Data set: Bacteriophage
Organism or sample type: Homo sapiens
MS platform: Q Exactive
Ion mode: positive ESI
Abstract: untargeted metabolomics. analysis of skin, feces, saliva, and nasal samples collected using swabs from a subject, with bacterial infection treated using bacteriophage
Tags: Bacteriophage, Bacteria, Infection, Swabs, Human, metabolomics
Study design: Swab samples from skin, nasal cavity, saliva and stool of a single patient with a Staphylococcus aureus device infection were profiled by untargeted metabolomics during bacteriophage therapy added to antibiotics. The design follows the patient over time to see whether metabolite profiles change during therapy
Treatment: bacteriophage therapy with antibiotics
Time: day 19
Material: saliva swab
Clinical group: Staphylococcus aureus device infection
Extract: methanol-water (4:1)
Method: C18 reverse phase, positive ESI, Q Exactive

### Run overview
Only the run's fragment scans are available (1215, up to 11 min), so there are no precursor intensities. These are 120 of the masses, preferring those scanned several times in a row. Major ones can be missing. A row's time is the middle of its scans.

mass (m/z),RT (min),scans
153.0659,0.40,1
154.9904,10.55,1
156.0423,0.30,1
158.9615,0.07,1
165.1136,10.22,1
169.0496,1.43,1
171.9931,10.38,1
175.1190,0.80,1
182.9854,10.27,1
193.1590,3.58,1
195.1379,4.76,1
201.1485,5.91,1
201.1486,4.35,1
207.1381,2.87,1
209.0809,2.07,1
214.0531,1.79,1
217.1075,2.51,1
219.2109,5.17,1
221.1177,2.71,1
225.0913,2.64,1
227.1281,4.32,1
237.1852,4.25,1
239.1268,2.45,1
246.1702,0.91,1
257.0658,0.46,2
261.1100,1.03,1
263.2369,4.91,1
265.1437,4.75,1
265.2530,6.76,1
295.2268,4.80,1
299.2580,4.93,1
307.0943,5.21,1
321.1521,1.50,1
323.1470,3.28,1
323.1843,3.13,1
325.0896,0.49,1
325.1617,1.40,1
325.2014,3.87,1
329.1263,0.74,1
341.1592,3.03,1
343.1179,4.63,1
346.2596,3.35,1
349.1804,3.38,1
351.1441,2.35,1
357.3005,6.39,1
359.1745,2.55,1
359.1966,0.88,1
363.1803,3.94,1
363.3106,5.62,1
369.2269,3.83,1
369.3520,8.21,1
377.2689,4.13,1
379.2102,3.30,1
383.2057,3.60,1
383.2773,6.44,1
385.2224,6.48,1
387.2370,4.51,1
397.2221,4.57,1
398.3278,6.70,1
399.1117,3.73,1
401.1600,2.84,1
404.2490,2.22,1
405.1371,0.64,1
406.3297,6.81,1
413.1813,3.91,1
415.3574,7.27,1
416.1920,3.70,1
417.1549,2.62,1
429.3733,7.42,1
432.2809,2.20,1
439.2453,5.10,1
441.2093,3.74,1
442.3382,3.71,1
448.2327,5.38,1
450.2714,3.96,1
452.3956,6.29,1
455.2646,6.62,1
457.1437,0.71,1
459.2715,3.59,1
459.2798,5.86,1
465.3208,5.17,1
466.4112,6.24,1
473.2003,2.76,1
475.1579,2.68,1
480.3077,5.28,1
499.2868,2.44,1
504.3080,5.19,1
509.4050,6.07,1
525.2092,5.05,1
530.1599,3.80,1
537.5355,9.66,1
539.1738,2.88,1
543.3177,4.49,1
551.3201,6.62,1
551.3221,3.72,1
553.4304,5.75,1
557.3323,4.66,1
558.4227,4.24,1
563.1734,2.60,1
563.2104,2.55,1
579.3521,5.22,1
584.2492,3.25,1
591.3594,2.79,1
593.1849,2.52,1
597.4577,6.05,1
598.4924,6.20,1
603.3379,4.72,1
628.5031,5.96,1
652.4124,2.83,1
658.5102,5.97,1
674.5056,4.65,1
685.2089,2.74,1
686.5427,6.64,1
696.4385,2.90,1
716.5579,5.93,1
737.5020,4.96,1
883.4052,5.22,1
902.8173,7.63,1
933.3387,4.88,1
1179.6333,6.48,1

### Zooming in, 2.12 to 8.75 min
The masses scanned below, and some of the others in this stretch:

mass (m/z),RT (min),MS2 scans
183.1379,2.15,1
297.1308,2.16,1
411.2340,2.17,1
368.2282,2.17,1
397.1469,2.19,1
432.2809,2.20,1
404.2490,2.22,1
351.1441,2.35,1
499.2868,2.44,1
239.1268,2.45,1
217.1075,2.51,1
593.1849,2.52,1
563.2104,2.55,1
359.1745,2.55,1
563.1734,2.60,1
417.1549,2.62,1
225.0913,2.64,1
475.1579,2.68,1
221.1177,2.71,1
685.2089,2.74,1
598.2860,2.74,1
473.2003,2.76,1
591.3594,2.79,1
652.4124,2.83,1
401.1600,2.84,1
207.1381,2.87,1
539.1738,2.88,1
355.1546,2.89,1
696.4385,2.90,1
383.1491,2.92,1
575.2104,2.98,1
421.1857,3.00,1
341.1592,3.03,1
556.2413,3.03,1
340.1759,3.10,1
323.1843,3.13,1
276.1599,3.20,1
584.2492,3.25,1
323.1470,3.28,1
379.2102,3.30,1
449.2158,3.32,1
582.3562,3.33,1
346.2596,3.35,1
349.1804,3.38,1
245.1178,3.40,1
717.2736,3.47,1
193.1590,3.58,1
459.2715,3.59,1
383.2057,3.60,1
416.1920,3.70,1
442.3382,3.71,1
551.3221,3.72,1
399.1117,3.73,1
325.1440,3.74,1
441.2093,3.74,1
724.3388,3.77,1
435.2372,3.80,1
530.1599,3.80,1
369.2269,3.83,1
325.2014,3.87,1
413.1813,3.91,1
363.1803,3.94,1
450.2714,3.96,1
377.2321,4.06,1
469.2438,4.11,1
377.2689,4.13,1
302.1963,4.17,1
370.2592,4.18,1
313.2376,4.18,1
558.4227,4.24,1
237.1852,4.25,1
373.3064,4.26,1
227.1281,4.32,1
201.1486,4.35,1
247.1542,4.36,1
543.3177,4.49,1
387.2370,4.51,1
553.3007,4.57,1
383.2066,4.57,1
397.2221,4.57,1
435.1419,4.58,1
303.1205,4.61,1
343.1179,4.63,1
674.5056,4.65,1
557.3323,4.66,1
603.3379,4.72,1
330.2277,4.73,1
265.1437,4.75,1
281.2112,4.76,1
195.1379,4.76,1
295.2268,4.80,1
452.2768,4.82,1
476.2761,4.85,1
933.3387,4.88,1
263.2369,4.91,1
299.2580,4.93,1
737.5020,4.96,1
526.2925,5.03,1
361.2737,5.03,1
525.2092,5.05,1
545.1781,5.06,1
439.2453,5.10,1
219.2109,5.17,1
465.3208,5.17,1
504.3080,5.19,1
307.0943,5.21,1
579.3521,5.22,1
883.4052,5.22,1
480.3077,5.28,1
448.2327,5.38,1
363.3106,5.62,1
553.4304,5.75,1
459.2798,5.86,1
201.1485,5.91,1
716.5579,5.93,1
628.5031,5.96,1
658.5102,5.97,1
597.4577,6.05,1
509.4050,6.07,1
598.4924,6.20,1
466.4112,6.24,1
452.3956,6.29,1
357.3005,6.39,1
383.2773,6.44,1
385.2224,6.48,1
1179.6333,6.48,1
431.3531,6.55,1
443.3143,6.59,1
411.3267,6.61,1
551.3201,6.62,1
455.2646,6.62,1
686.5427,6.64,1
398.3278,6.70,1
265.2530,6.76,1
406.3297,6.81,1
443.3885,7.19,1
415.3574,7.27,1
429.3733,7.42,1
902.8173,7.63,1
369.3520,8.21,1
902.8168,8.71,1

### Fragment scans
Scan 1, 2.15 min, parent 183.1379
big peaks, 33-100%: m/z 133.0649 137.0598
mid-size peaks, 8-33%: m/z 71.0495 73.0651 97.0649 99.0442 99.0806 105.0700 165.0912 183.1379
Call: Likely formula C11H18O2 ([M+H]+, ion C11H19O2+).

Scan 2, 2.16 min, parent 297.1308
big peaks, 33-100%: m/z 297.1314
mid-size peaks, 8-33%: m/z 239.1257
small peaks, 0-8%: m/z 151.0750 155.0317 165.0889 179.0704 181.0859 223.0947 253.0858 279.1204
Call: Likely formula C13H22O6 ([M+Na]+, ion C13H22NaO6+).
Assigned peaks:
- 151.0750: C9H11O2+
- 155.0317: C5H8NaO4+
- 165.0889: C8H14NaO2+
- 179.0704: C10H11O3+
- 181.0859: C10H13O3+
- 223.0947: C10H16NaO4+
- 239.1257: C11H20NaO4+
- 279.1204: C13H20NaO5+
- 297.1314: precursor

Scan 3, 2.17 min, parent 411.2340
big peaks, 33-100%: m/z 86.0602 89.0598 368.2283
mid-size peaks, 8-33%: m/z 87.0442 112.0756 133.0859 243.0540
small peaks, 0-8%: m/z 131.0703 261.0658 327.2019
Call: Mass differences fit HNCO to 368.2283. Fragments with one fitting formula: 133.0859 C6H13O3+, 112.0756 C6H10NO+, 89.0598 C4H9O2+, 87.0442 C4H7O2+, 86.0602 C4H8NO+. Often a marker: 133.0859 (polyethylene glycol unit), 89.0598 (polyethylene glycol unit); isomers are possible. Ranked ion formulas (unconfirmed): C17H35N2O9+, score 0.45.

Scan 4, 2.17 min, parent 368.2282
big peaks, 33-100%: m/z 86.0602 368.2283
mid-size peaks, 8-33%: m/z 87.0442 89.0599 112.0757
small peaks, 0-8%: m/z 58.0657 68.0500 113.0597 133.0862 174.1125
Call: Best ion formula, uncertain: C16H34NO8+.
Structure candidates for C16H33NO8 [M+H]+, most likely first:
- NCCCC(=O)OCCOCCOCCOCCOCCOCCO, p=0.23
- CC(=O)NCCOCCOCCOCCOCCOCCOCCO (in silico), p=0.05
- something else, p=0.72
Assigned peaks:
- 58.0657: C3H8N+
- 68.0500: C4H6N+
- 86.0602: C4H8NO+
- 87.0442: C4H7O2+
- 89.0599: C4H9O2+
- 112.0757: C6H10NO+
- 113.0597: C6H9O2+
- 133.0862: C6H13O3+
- 174.1125: C8H16NO3+
- 368.2283: precursor

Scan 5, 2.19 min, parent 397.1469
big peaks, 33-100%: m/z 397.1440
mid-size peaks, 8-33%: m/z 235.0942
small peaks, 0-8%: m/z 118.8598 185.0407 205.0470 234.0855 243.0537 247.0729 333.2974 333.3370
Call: Mass differences fit C6H10O5 to 235.0942.

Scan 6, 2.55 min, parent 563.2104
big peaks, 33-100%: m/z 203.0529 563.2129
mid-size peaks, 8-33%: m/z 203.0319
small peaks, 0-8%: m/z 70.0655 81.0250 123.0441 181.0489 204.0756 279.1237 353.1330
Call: Fragments with one fitting formula: 123.0441 C7H7O2+, 70.0655 C4H8N+. Often a marker: 70.0655 (proline immonium); isomers are possible.

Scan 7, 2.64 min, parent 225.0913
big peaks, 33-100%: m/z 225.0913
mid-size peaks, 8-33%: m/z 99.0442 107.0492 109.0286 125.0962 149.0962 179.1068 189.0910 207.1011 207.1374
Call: Best ion formula, uncertain: C15H13O2+.

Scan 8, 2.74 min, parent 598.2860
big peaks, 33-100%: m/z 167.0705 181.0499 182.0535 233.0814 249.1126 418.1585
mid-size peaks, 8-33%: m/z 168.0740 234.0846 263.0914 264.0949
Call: Not annotated.

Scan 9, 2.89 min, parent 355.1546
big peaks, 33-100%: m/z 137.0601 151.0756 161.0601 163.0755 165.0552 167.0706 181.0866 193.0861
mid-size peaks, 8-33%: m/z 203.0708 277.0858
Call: Ion formula C21H23O5+; adduct and structure open.
Assigned peaks:
- 137.0601: C8H9O2+
- 151.0756: C9H11O2+
- 161.0601: C10H9O2+
- 163.0755: C10H11O2+
- 165.0552: C9H9O3+
- 167.0706: C9H11O3+
- 181.0866: C10H13O3+
- 193.0861: C11H13O3+
- 203.0708: C12H11O3+
- 277.0858: C18H13O3+

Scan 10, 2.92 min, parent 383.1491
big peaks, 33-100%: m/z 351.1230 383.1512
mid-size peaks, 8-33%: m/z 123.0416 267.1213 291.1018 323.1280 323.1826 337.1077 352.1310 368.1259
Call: Ion formula C22H23O6+; adduct and structure open.
Assigned peaks:
- 291.1018: C19H15O3+
- 323.1280: C20H19O4+
- 337.1077: C20H17O5+
- 351.1230: C21H19O5+
- 352.1310: C21H20O5+•
- 368.1259: C21H20O6+•
- 383.1512: precursor

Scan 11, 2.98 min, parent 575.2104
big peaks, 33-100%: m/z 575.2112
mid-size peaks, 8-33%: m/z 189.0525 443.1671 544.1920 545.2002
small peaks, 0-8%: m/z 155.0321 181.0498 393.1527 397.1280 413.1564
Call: Likely formula C27H36O12 ([M+Na]+, ion C27H36NaO12+).
Structure candidates for C27H36O12 [M+Na]+, most likely first:
- Lyoniside, COc1cc(C2c3c(cc(OC)c(O)c3OC)CC(CO)C2COC2OCC(O)C(O)C2O)cc(OC)c1O, p=0.17
- Prupaside, COc1cc(CC2COC(c3cc(OC)c(O)c(OC)c3)C2COC2OCC(O)C(O)C2O)cc(OC)c1O, p=0.05
- COc1cc(C2c3c(cc(OC)c(OC4OCC(O)C(O)C4O)c3OC)CC(CO)C2CO)cc(OC)c1O, p=0.04
- something else, p=0.74
Assigned peaks:
- 155.0321: C5H8NaO4+
- 181.0498: C9H9O4+
- 189.0525: C9H10NaO3+
- 393.1527: C18H26NaO8+
- 413.1564: C21H26NaO7+
- 443.1671: C22H28NaO8+
- 544.1920: C26H33NaO11+•
- 545.2002: C26H34NaO11+
- 575.2112: precursor

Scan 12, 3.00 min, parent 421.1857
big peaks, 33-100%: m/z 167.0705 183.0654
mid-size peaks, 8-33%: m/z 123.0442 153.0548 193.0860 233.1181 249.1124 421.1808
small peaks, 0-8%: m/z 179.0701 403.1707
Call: Likely formula C22H28O8 ([M+H]+, ion C22H29O8+).
Structure candidates for C22H28O8 [M+H]+, most likely first:
- COc1cc(CC2COCC2Cc2cc(OC)c(O)c(OC)c2O)cc(OC)c1O (in silico), p=0.16
- something else, p=0.84
Assigned peaks:
- 123.0442: C7H7O2+
- 153.0548: C8H9O3+
- 167.0705: C9H11O3+
- 179.0701: C10H11O3+
- 183.0654: C9H11O4+
- 193.0860: C11H13O3+
- 233.1181: C14H17O3+
- 249.1124: C14H17O4+

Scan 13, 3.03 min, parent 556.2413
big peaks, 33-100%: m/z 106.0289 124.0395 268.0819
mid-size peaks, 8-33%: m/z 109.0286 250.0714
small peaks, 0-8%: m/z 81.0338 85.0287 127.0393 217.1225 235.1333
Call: Fragments with one fitting formula: 127.0393 C6H7O3+, 124.0395 C6H6NO2+, 109.0286 C6H5O2+, 81.0338 C5H5O+. Ranked ion formulas (unconfirmed): C26H38NO12+, score 0.29.

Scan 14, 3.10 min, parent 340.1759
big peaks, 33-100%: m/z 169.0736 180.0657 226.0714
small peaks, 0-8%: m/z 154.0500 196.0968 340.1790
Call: Likely formula C17H25NO6 ([M+H]+, ion C17H26NO6+).
Assigned peaks:
- 154.0500: C7H8NO3+
- 169.0736: C8H11NO3+•
- 180.0657: C9H10NO3+
- 226.0714: C10H12NO5+
- 340.1790: precursor

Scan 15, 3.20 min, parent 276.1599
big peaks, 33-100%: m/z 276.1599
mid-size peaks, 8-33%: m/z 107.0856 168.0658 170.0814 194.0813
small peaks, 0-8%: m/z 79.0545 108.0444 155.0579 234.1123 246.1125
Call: Ion formula C16H22NO3+; adduct and structure open.
Assigned peaks:
- 79.0545: C6H7+
- 107.0856: C8H11+
- 108.0444: C6H6NO+
- 155.0579: C7H9NO3+•
- 168.0658: C8H10NO3+
- 170.0814: C8H12NO3+
- 194.0813: C10H12NO3+
- 234.1123: C13H16NO3+
- 246.1125: C14H16NO3+
- 276.1599: precursor

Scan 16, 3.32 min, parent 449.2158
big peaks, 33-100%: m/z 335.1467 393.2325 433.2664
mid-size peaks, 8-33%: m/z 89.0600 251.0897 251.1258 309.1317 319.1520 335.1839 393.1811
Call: Fragments with one fitting formula: 89.0600 C4H9O2+. Often a marker: 89.0600 (polyethylene glycol unit); isomers are possible.

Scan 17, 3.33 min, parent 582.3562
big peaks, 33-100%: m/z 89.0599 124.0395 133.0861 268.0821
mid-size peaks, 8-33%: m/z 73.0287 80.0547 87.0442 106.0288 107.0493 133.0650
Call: Ranked ion formulas (unconfirmed): C31H53NO7P+, score 0.74. The first would be C31H52NO7P as [M+H]+. Under C31H53NO7P+: peaks explained: 133.0650 C9H9O+, 124.0395 C6H6NO2+, 107.0493 C7H7O+, 106.0288 C6H4NO+, 87.0442 C4H7O2+, 73.0287 C3H5O2+.

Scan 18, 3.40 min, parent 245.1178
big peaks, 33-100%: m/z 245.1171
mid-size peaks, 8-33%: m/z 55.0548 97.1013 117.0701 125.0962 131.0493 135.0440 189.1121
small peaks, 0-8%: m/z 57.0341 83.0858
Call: Ion formula C15H17O3+; adduct and structure open.
Assigned peaks:
- 55.0548: C4H7+
- 57.0341: C3H5O+
- 83.0858: C6H11+
- 97.1013: C7H13+
- 117.0701: C9H9+
- 125.0962: C8H13O+
- 131.0493: C9H7O+
- 135.0440: C8H7O2+
- 245.1171: precursor

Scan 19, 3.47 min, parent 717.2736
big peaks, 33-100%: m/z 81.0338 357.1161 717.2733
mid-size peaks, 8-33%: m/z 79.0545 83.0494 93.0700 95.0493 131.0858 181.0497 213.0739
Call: Best ion formula, uncertain: C34H46NaO15+. This ion alone may not settle the call.
Assigned peaks:
- 79.0545: C6H7+
- 81.0338: C5H5O+
- 83.0494: C5H7O+
- 93.0700: C7H9+
- 95.0493: C6H7O+
- 131.0858: C10H11+
- 181.0497: C9H9O4+
- 213.0739: C8H14NaO5+
- 357.1161: C14H22NaO9+
- 717.2733: precursor

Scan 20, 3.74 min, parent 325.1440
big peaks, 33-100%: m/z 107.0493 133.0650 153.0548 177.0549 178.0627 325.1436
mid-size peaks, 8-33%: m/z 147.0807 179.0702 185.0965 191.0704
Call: Ion formula C20H21O4+; adduct and structure open.
Assigned peaks:
- 107.0493: C7H7O+
- 133.0650: C9H9O+
- 147.0807: C10H11O+
- 153.0548: C8H9O3+
- 177.0549: C10H9O3+
- 178.0627: C10H10O3+•
- 179.0702: C10H11O3+
- 185.0965: C13H13O+
- 191.0704: C11H11O3+
- 325.1436: precursor

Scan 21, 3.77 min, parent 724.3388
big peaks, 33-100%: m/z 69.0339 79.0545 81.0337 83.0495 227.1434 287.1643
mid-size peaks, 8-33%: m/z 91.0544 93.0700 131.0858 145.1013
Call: Best ion formula, uncertain: C32H54NO17+.
Assigned peaks:
- 69.0339: C4H5O+
- 79.0545: C6H7+
- 81.0337: C5H5O+
- 83.0495: C5H7O+
- 91.0544: C7H7+
- 93.0700: C7H9+
- 131.0858: C10H11+
- 145.1013: C11H13+
- 227.1434: C16H19O+
- 287.1643: C18H23O3+

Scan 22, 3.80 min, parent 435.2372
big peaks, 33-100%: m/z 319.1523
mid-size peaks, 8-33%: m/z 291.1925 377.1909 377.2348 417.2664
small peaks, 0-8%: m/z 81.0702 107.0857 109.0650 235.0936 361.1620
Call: Fragments with one fitting formula: 109.0650 C7H9O+, 107.0857 C8H11+, 81.0702 C6H9+.

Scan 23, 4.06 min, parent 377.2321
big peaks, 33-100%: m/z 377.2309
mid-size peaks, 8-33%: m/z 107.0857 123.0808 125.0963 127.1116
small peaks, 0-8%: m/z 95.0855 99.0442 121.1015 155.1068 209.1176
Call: Best ion formula, uncertain: C22H33O5+.
Assigned peaks:
- 95.0855: C7H11+
- 99.0442: C5H7O2+
- 107.0857: C8H11+
- 121.1015: C9H13+
- 123.0808: C8H11O+
- 125.0963: C8H13O+
- 127.1116: C8H15O+
- 155.1068: C9H15O2+
- 209.1176: C12H17O3+
- 377.2309: precursor

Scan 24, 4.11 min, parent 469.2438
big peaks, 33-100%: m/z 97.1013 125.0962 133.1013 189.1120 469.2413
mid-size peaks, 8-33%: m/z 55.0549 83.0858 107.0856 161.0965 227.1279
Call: Best ion formula, uncertain: C24H37O9+.
Assigned peaks:
- 55.0549: C4H7+
- 83.0858: C6H11+
- 97.1013: C7H13+
- 107.0856: C8H11+
- 125.0962: C8H13O+
- 133.1013: C10H13+
- 161.0965: C11H13O+
- 189.1120: C9H17O4+
- 227.1279: C12H19O4+
- 469.2413: precursor

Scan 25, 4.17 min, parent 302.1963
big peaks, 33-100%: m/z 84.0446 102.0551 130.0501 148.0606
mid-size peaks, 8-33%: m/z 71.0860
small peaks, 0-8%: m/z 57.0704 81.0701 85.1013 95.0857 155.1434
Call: [M+H]+ of Glu-C10:0 (C15H27NO5); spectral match. C(CCCC)CCCCC(=O)NC(CCC(=O)O)C(=O)O.
Assigned peaks:
- 57.0704: C4H9+ (*CCCC)
- 71.0860: C5H11+ (*CCCCC)
- 81.0701: C6H9+
- 84.0446: C4H6NO+
- 85.1013: C6H13+ (*CCCCCC)
- 95.0857: C7H11+
- 102.0551: C4H8NO2+
- 130.0501: C5H8NO3+
- 148.0606: C5H10NO4+ (*NC(CCC(=O)O)C(=O)O)
- 155.1434: C10H19O+ (*C(=O)CCCCCCCCC)

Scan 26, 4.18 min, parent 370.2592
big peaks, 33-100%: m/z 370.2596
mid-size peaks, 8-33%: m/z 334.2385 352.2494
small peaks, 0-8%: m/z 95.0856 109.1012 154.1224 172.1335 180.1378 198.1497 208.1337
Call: Ion formula C20H36NO5+; adduct and structure open.
Assigned peaks:
- 95.0856: C7H11+
- 109.1012: C8H13+
- 154.1224: C9H16NO+
- 172.1335: C9H18NO2+
- 180.1378: C11H18NO+
- 198.1497: C11H20NO2+
- 208.1337: C12H18NO2+
- 334.2385: C20H32NO3+
- 352.2494: C20H34NO4+
- 370.2596: precursor

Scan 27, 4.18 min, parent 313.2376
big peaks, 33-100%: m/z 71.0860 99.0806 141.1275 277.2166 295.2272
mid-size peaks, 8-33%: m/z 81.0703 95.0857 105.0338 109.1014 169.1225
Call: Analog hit: FA 18:2;O | [M+H]+ | delta +15.9949 | +O. So [M+H]+ of C18H32O4. Most simply an extra oxygen (hydroxylated or oxidized form), position undetermined. The link is tentative.
Assigned peaks:
- 71.0860: C5H11+
- 81.0703: C6H9+
- 95.0857: C7H11+
- 99.0806: C6H11O+
- 109.1014: C8H13+
- 169.1225: C10H17O2+
- 277.2166: C18H29O2+
- 295.2272: C18H31O3+

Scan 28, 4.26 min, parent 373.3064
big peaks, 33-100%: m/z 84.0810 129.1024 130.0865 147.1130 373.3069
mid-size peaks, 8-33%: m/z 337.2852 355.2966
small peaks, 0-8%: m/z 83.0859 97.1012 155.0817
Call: Likely formula C20H40N2O4 ([M+H]+, ion C20H41N2O4+). Likely class: Carboxylic acids and derivatives.
Structure candidates for C20H40N2O4 [M+H]+, most likely first:
- 3-hydroxytetradecanoyl lysine, CCCCCCCCCCCC(O)CC(=O)NC(CCCCN)C(=O)O (in silico), p=0.12
- something else, p=0.88
Assigned peaks:
- 83.0859: C6H11+
- 84.0810: C5H10N+
- 97.1012: C7H13+
- 129.1024: C6H13N2O+
- 130.0865: C6H12NO2+
- 147.1130: C6H15N2O2+
- 155.0817: C7H11N2O2+
- 337.2852: C20H37N2O2+
- 355.2966: C20H39N2O3+
- 373.3069: precursor

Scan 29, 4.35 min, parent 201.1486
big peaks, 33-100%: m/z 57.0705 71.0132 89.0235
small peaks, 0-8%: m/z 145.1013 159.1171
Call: Ion formula C11H21O3+; adduct and structure open.
Assigned peaks:
- 57.0705: C4H9+
- 71.0132: C3H3O2+
- 89.0235: C3H5O3+

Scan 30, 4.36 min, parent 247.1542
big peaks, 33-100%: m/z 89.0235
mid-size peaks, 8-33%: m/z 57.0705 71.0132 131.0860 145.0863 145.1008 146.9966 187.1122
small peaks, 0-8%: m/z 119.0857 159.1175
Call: Likely formula C12H22O5 ([M+H]+, ion C12H23O5+).
Structure candidates for C12H22O5 [M+H]+, most likely first:
- dibutyl (s)-malate, CCCCOC(=O)CC(O)C(=O)OCCCC, p=0.23
- something else, p=0.77
Assigned peaks:
- 57.0705: C4H9+
- 71.0132: C3H3O2+
- 89.0235: C3H5O3+
- 119.0857: C9H11+
- 131.0860: C10H11+
- 145.0863: C7H13O3+
- 145.1008: C11H13+

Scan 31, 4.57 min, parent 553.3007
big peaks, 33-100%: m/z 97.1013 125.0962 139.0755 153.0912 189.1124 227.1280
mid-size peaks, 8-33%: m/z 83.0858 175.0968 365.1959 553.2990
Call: Best ion formula, uncertain: C29H45O10+. This ion alone may not settle the call.
Assigned peaks:
- 83.0858: C6H11+
- 97.1013: C7H13+
- 125.0962: C8H13O+
- 139.0755: C8H11O2+
- 153.0912: C9H13O2+
- 175.0968: C8H15O4+
- 189.1124: C9H17O4+
- 227.1280: C12H19O4+
- 365.1959: C20H29O6+
- 553.2990: precursor

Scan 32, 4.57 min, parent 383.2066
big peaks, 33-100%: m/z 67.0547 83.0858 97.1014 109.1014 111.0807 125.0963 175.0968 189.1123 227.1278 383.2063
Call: The ion is best explained as C20H31O7+.
Assigned peaks:
- 67.0547: C5H7+
- 83.0858: C6H11+
- 97.1014: C7H13+
- 109.1014: C8H13+
- 111.0807: C7H11O+
- 125.0963: C8H13O+
- 175.0968: C8H15O4+
- 189.1123: C9H17O4+
- 227.1278: C12H19O4+
- 383.2063: precursor

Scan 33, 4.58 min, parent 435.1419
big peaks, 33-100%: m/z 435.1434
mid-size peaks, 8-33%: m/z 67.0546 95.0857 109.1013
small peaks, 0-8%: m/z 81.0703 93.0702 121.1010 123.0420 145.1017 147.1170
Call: Best ion formula, uncertain: C23H24NaO7+.
Assigned peaks:
- 67.0546: C5H7+
- 81.0703: C6H9+
- 93.0702: C7H9+
- 95.0857: C7H11+
- 109.1013: C8H13+
- 121.1010: C9H13+
- 123.0420: C5H8NaO2+
- 145.1017: C11H13+
- 147.1170: C11H15+
- 435.1434: precursor

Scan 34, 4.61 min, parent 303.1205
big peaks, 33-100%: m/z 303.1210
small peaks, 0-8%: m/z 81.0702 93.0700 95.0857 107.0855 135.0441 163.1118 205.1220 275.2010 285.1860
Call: Likely formula C15H20O5 ([M+Na]+, ion C15H20NaO5+).
Assigned peaks:
- 81.0702: C6H9+
- 93.0700: C7H9+
- 95.0857: C7H11+
- 107.0855: C8H11+
- 135.0441: C8H7O2+
- 163.1118: C11H15O+
- 205.1220: C13H17O2+
- 303.1210: precursor

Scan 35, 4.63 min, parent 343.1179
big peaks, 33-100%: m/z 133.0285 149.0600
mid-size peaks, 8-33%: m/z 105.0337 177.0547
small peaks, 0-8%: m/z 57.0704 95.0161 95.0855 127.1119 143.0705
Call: Ion formula C19H19O6+; adduct and structure open.
Assigned peaks:
- 57.0704: C4H9+
- 105.0337: C7H5O+
- 133.0285: C8H5O2+
- 149.0600: C9H9O2+
- 177.0547: C10H9O3+

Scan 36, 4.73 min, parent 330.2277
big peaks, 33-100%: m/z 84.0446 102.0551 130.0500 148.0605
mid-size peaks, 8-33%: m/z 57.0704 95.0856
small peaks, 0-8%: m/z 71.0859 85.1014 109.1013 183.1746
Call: Neutral formula C17H31NO5 ([M+H]+); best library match glutamate dodecanoic acid, SMILES CCCCCCCCCCCC(=O)NC(CCC(=O)O)C(=O)O. Chain isomers are possible.
Assigned peaks:
- 57.0704: C4H9+
- 71.0859: C5H11+
- 84.0446: C4H6NO+
- 85.1014: C6H13+
- 95.0856: C7H11+
- 102.0551: C4H8NO2+
- 109.1013: C8H13+
- 130.0500: C5H8NO3+
- 148.0605: C5H10NO4+
- 183.1746: C12H23O+

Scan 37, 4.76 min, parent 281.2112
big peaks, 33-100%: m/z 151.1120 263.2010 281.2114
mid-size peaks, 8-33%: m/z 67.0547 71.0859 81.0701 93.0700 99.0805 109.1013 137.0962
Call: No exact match. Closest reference: FA 18:2;O ([M+H-H2O]+ 279.2319), shifted by +1.9793 (+O -CH2). Ion formula C17H29O3+. Treat the relationship as a lead only.
Assigned peaks:
- 67.0547: C5H7+
- 71.0859: C5H11+
- 81.0701: C6H9+
- 93.0700: C7H9+
- 99.0805: C6H11O+
- 109.1013: C8H13+
- 137.0962: C9H13O+
- 151.1120: C10H15O+
- 263.2010: C17H27O2+
- 281.2114: precursor

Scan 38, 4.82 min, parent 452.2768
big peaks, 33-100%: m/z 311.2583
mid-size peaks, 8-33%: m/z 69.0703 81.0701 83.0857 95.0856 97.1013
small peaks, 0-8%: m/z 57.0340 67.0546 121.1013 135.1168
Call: [M+H]+ of LPE 16:1, C21H42NO7P (rule-based lipid annotation).
Assigned peaks:
- 57.0340: C3H5O+
- 67.0546: C5H7+
- 69.0703: C5H9+
- 81.0701: C6H9+
- 83.0857: C6H11+
- 95.0856: C7H11+
- 97.1013: C7H13+
- 121.1013: C9H13+
- 135.1168: C10H15+
- 311.2583: C19H35O3+

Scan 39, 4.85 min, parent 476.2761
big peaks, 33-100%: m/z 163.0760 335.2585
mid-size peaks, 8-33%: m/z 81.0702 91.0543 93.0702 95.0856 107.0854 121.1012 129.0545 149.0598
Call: Lipid: LPE 18:3 (C23H42NO7P, [M+H]+).
Assigned peaks:
- 81.0702: C6H9+
- 91.0543: C7H7+
- 93.0702: C7H9+
- 95.0856: C7H11+
- 107.0854: C8H11+
- 121.1012: C9H13+
- 129.0545: C6H9O3+
- 149.0598: C9H9O2+
- 163.0760: C10H11O2+
- 335.2585: C21H35O3+

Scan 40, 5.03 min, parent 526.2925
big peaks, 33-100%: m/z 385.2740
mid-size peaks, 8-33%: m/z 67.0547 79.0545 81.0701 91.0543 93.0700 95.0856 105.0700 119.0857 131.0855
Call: Fragments are those of a lysophosphatidylethanolamine. Mass fits LPE 22:6, C27H44NO7P, as [M+H]+.
Assigned peaks:
- 67.0547: C5H7+
- 79.0545: C6H7+
- 81.0701: C6H9+
- 91.0543: C7H7+
- 93.0700: C7H9+
- 95.0856: C7H11+
- 105.0700: C8H9+
- 119.0857: C9H11+
- 131.0855: C10H11+
- 385.2740: C25H37O3+

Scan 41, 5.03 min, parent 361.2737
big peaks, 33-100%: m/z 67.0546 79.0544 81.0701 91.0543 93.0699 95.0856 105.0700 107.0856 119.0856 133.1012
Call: Ion formula C23H37O3+; adduct and structure open.
Assigned peaks:
- 67.0546: C5H7+
- 79.0544: C6H7+
- 81.0701: C6H9+
- 91.0543: C7H7+
- 93.0699: C7H9+
- 95.0856: C7H11+
- 105.0700: C8H9+
- 107.0856: C8H11+
- 119.0856: C9H11+
- 133.1012: C10H13+

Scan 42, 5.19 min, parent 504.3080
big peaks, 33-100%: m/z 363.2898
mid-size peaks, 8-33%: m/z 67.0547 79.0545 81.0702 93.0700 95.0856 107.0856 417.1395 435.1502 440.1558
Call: lysophosphatidylethanolamine; LPE 20:3; C25H46NO7P; [M+H]+. The chain is known only by its carbons and double bonds.
Assigned peaks:
- 67.0547: C5H7+
- 79.0545: C6H7+
- 81.0702: C6H9+
- 93.0700: C7H9+
- 95.0856: C7H11+
- 107.0856: C8H11+
- 363.2898: C23H39O3+

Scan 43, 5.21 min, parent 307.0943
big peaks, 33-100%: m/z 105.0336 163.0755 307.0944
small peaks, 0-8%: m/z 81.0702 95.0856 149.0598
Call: Likely formula C17H16O4 ([M+Na]+, ion C17H16NaO4+).
Structure candidates for C17H16O4 [M+Na]+, most likely first:
- CC(COC(=O)c1ccccc1)OC(=O)c1ccccc1, p=0.47
- 3-benzoyloxypropyl benzoate, O=C(OCCCOC(=O)c1ccccc1)c1ccccc1, p=0.14
- something else, p=0.39
Assigned peaks:
- 105.0336: C7H5O+
- 149.0598: C9H9O2+
- 163.0755: C10H11O2+
- 307.0944: precursor

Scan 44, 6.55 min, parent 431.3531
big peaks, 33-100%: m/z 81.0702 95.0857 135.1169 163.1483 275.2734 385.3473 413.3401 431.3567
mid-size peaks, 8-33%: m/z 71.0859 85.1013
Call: Level 3: related to the [M+H-H2O]+ ion of cholestan-6-oxo-3,5-diol (LMST01010126), CC(C)CCCC(C)C1CCC2C3CC(=O)C4(O)CC(O)CCC4(C)C3CCC12C, with +CH2O (+30.0106 Da). Ion formula C28H47O3+. The formula is firmer than the structure.
Assigned peaks:
- 71.0859: C5H11+
- 81.0702: C6H9+
- 95.0857: C7H11+
- 135.1169: C10H15+
- 163.1483: C12H19+
- 431.3567: precursor

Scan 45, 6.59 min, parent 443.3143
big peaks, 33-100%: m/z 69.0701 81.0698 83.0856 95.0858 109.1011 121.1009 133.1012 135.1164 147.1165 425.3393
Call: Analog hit: Antcin A | C=C(CCC(C)C1CCC2C3=C(C(=O)CC21C)C1(C)CCC(=O)C(C)C1CC3)C(C)C(=O)O | [M+H]+ | delta -12.0000 | -C. Likely C28H42O4, observed as [M+H]+. The link is tentative.
Assigned peaks:
- 69.0701: C5H9+
- 81.0698: C6H9+
- 83.0856: C6H11+
- 95.0858: C7H11+
- 109.1011: C8H13+
- 121.1009: C9H13+
- 133.1012: C10H13+
- 135.1164: C10H15+
- 147.1165: C11H15+

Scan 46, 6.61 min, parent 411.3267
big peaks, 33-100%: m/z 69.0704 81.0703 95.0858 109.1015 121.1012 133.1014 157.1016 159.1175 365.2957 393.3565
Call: Ion formula C28H43O2+; adduct and structure open.
Structure candidates for C28H44O3 [M+H-H2O]+, most likely first:
- Ergosterol peroxide, CC(C)C(C)C=CC(C)C1CCC2C1(C)CCC1C23C=CC2(CC(O)CCC12C)OO3, p=0.22
- something else, p=0.78
Assigned peaks:
- 69.0704: C5H9+
- 81.0703: C6H9+
- 95.0858: C7H11+
- 109.1015: C8H13+
- 121.1012: C9H13+
- 133.1014: C10H13+
- 157.1016: C12H13+
- 159.1175: C12H15+

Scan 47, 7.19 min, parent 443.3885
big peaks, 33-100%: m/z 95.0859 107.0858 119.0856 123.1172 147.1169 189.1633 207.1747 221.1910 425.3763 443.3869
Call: Ion formula C30H51O2+; adduct and structure open.
Assigned peaks:
- 95.0859: C7H11+
- 107.0858: C8H11+
- 119.0856: C9H11+
- 123.1172: C9H15+
- 147.1169: C11H15+
- 189.1633: C14H21+
- 207.1747: C14H23O+
- 221.1910: C15H25O+
- 443.3869: precursor

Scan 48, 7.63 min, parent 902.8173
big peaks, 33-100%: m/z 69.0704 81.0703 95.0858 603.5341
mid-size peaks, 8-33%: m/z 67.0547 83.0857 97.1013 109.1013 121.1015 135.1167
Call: Level 3: TG 54:3 | C57H104O6 | [M+NH4]+.
Assigned peaks:
- 67.0547: C5H7+
- 69.0704: C5H9+
- 81.0703: C6H9+
- 83.0857: C6H11+
- 95.0858: C7H11+
- 97.1013: C7H13+
- 109.1013: C8H13+
- 121.1015: C9H13+
- 135.1167: C10H15+
- 603.5341: C39H71O4+

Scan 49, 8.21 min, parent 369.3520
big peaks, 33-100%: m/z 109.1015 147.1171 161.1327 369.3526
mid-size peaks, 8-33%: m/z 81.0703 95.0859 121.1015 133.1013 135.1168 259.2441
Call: Ion formula C27H45+; adduct and structure open.
Assigned peaks:
- 81.0703: C6H9+
- 95.0859: C7H11+
- 109.1015: C8H13+
- 121.1015: C9H13+
- 133.1013: C10H13+
- 135.1168: C10H15+
- 147.1171: C11H15+
- 161.1327: C12H17+
- 369.3526: precursor

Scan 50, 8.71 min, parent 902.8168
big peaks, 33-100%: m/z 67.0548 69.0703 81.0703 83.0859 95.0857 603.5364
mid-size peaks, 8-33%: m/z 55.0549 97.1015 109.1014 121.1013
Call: triacylglycerol; TG 54:3; C57H104O6; [M+NH4]+. Sum composition; the individual chains are not resolved.
Assigned peaks:
- 55.0549: C4H7+
- 67.0548: C5H7+
- 69.0703: C5H9+
- 81.0703: C6H9+
- 83.0859: C6H11+
- 95.0857: C7H11+
- 97.1015: C7H13+
- 109.1014: C8H13+
- 121.1013: C9H13+
- 603.5364: C39H71O4+

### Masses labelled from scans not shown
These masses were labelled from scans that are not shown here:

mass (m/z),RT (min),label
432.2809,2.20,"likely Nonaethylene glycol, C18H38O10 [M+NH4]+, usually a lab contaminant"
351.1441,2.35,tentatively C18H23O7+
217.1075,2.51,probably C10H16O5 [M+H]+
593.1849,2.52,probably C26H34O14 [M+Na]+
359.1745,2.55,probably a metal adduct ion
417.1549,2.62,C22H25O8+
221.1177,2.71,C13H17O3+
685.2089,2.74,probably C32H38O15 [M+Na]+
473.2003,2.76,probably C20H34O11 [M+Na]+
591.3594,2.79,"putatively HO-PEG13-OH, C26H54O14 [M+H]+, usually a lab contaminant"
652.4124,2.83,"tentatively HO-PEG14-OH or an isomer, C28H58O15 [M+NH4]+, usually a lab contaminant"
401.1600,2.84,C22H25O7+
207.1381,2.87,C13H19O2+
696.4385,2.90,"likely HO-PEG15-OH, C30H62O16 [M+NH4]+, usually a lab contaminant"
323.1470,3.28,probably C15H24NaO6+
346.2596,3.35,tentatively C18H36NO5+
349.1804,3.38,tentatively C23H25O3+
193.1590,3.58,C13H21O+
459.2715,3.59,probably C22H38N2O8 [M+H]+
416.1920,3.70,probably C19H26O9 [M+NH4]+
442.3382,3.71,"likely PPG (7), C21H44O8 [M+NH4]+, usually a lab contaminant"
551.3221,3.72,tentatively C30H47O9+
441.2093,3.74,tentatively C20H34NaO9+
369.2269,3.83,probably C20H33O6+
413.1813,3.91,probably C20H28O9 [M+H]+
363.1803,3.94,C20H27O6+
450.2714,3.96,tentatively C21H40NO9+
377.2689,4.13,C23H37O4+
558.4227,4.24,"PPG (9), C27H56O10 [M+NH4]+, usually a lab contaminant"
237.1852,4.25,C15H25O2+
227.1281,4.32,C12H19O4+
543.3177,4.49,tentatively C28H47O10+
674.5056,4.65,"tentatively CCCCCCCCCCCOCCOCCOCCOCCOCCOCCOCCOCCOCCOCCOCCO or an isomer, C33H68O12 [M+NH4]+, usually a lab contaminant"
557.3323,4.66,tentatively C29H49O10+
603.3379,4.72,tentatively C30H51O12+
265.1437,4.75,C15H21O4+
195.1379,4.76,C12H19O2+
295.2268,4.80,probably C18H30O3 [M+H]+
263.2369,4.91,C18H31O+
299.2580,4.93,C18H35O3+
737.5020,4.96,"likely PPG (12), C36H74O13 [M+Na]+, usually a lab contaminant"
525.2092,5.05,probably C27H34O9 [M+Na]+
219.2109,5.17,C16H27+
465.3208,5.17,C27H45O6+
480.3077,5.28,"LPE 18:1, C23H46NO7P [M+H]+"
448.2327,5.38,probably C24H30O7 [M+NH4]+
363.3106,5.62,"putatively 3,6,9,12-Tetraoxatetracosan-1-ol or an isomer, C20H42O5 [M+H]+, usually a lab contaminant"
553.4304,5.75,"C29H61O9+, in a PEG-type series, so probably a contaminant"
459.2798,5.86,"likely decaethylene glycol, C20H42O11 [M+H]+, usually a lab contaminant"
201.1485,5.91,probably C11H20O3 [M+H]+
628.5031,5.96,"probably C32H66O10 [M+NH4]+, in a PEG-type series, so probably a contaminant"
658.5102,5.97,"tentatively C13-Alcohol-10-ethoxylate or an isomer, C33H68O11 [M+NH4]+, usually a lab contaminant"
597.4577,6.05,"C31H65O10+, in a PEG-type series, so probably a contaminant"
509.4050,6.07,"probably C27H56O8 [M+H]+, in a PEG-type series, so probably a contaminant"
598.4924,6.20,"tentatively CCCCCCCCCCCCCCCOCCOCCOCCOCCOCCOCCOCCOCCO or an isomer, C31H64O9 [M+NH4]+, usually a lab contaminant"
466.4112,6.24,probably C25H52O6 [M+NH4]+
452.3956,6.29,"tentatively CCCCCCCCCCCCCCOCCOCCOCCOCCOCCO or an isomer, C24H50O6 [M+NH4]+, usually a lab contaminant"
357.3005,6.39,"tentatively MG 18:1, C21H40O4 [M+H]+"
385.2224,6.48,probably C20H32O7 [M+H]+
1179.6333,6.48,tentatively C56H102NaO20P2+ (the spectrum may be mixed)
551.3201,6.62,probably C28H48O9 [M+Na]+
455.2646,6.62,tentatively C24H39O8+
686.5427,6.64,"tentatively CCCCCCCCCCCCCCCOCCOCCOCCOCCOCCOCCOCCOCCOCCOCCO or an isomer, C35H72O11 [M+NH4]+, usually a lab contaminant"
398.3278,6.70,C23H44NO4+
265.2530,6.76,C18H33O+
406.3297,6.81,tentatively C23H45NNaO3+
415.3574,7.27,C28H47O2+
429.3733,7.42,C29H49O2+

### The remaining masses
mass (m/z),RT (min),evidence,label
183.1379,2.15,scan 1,probably C11H18O2 [M+H]+
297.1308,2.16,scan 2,probably C13H22O6 [M+Na]+
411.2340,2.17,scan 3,unassigned
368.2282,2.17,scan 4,tentatively C16H34NO8+
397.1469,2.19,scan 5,unassigned
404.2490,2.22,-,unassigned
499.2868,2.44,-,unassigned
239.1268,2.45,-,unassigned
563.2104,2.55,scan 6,unassigned
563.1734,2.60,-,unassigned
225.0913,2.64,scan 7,tentatively C15H13O2+
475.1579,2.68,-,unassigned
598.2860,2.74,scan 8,unassigned
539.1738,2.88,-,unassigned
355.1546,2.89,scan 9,C21H23O5+
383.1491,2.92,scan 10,C22H23O6+
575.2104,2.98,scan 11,probably C27H36O12 [M+Na]+
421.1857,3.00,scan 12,probably C22H28O8 [M+H]+
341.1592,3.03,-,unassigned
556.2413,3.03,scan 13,unassigned
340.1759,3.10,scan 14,probably C17H25NO6 [M+H]+
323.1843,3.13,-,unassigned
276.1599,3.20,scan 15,C16H22NO3+
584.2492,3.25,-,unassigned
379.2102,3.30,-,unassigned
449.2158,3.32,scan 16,unassigned
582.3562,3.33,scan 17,unassigned
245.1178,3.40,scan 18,C15H17O3+
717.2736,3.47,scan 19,tentatively C34H46NaO15+
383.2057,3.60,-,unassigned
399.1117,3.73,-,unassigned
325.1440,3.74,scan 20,C20H21O4+
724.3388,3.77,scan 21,tentatively C32H54NO17+
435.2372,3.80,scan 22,unassigned
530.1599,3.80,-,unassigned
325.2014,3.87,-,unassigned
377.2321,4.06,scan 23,tentatively C22H33O5+
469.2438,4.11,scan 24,tentatively C24H37O9+
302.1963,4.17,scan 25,"putatively Glu-C10:0, C15H27NO5 [M+H]+"
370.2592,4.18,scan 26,C20H36NO5+
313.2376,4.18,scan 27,probably C18H32O4 [M+H]+
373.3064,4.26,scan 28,probably C20H40N2O4 [M+H]+
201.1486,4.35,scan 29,C11H21O3+
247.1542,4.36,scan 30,probably C12H22O5 [M+H]+
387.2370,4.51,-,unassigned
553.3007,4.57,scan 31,tentatively C29H45O10+
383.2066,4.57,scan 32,C20H31O7+
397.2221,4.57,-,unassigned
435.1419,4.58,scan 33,tentatively C23H24NaO7+
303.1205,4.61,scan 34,probably C15H20O5 [M+Na]+
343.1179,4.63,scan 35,C19H19O6+
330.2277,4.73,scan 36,"putatively glutamate dodecanoic acid or an isomer, C17H31NO5 [M+H]+"
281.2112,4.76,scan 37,C17H29O3+
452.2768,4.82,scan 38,"LPE 16:1, C21H42NO7P [M+H]+"
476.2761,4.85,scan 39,"LPE 18:3, C23H42NO7P [M+H]+"
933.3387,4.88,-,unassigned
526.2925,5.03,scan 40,"LPE 22:6, C27H44NO7P [M+H]+"
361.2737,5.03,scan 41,C23H37O3+
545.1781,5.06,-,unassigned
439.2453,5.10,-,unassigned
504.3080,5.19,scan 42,"LPE 20:3, C25H46NO7P [M+H]+"
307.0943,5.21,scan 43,probably C17H16O4 [M+Na]+
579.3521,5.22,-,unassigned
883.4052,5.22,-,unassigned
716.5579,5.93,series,"probably an ethoxylated polymer, one of a series 44.026 Da apart in neutral mass"
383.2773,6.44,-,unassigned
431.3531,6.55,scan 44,C28H47O3+
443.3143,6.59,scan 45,probably C28H42O4 [M+H]+
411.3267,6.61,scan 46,C28H43O2+
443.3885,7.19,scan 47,C30H51O2+
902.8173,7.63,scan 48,"TG 54:3, C57H104O6 [M+NH4]+"
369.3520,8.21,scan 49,C27H45+
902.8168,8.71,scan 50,"TG 54:3, C57H104O6 [M+NH4]+"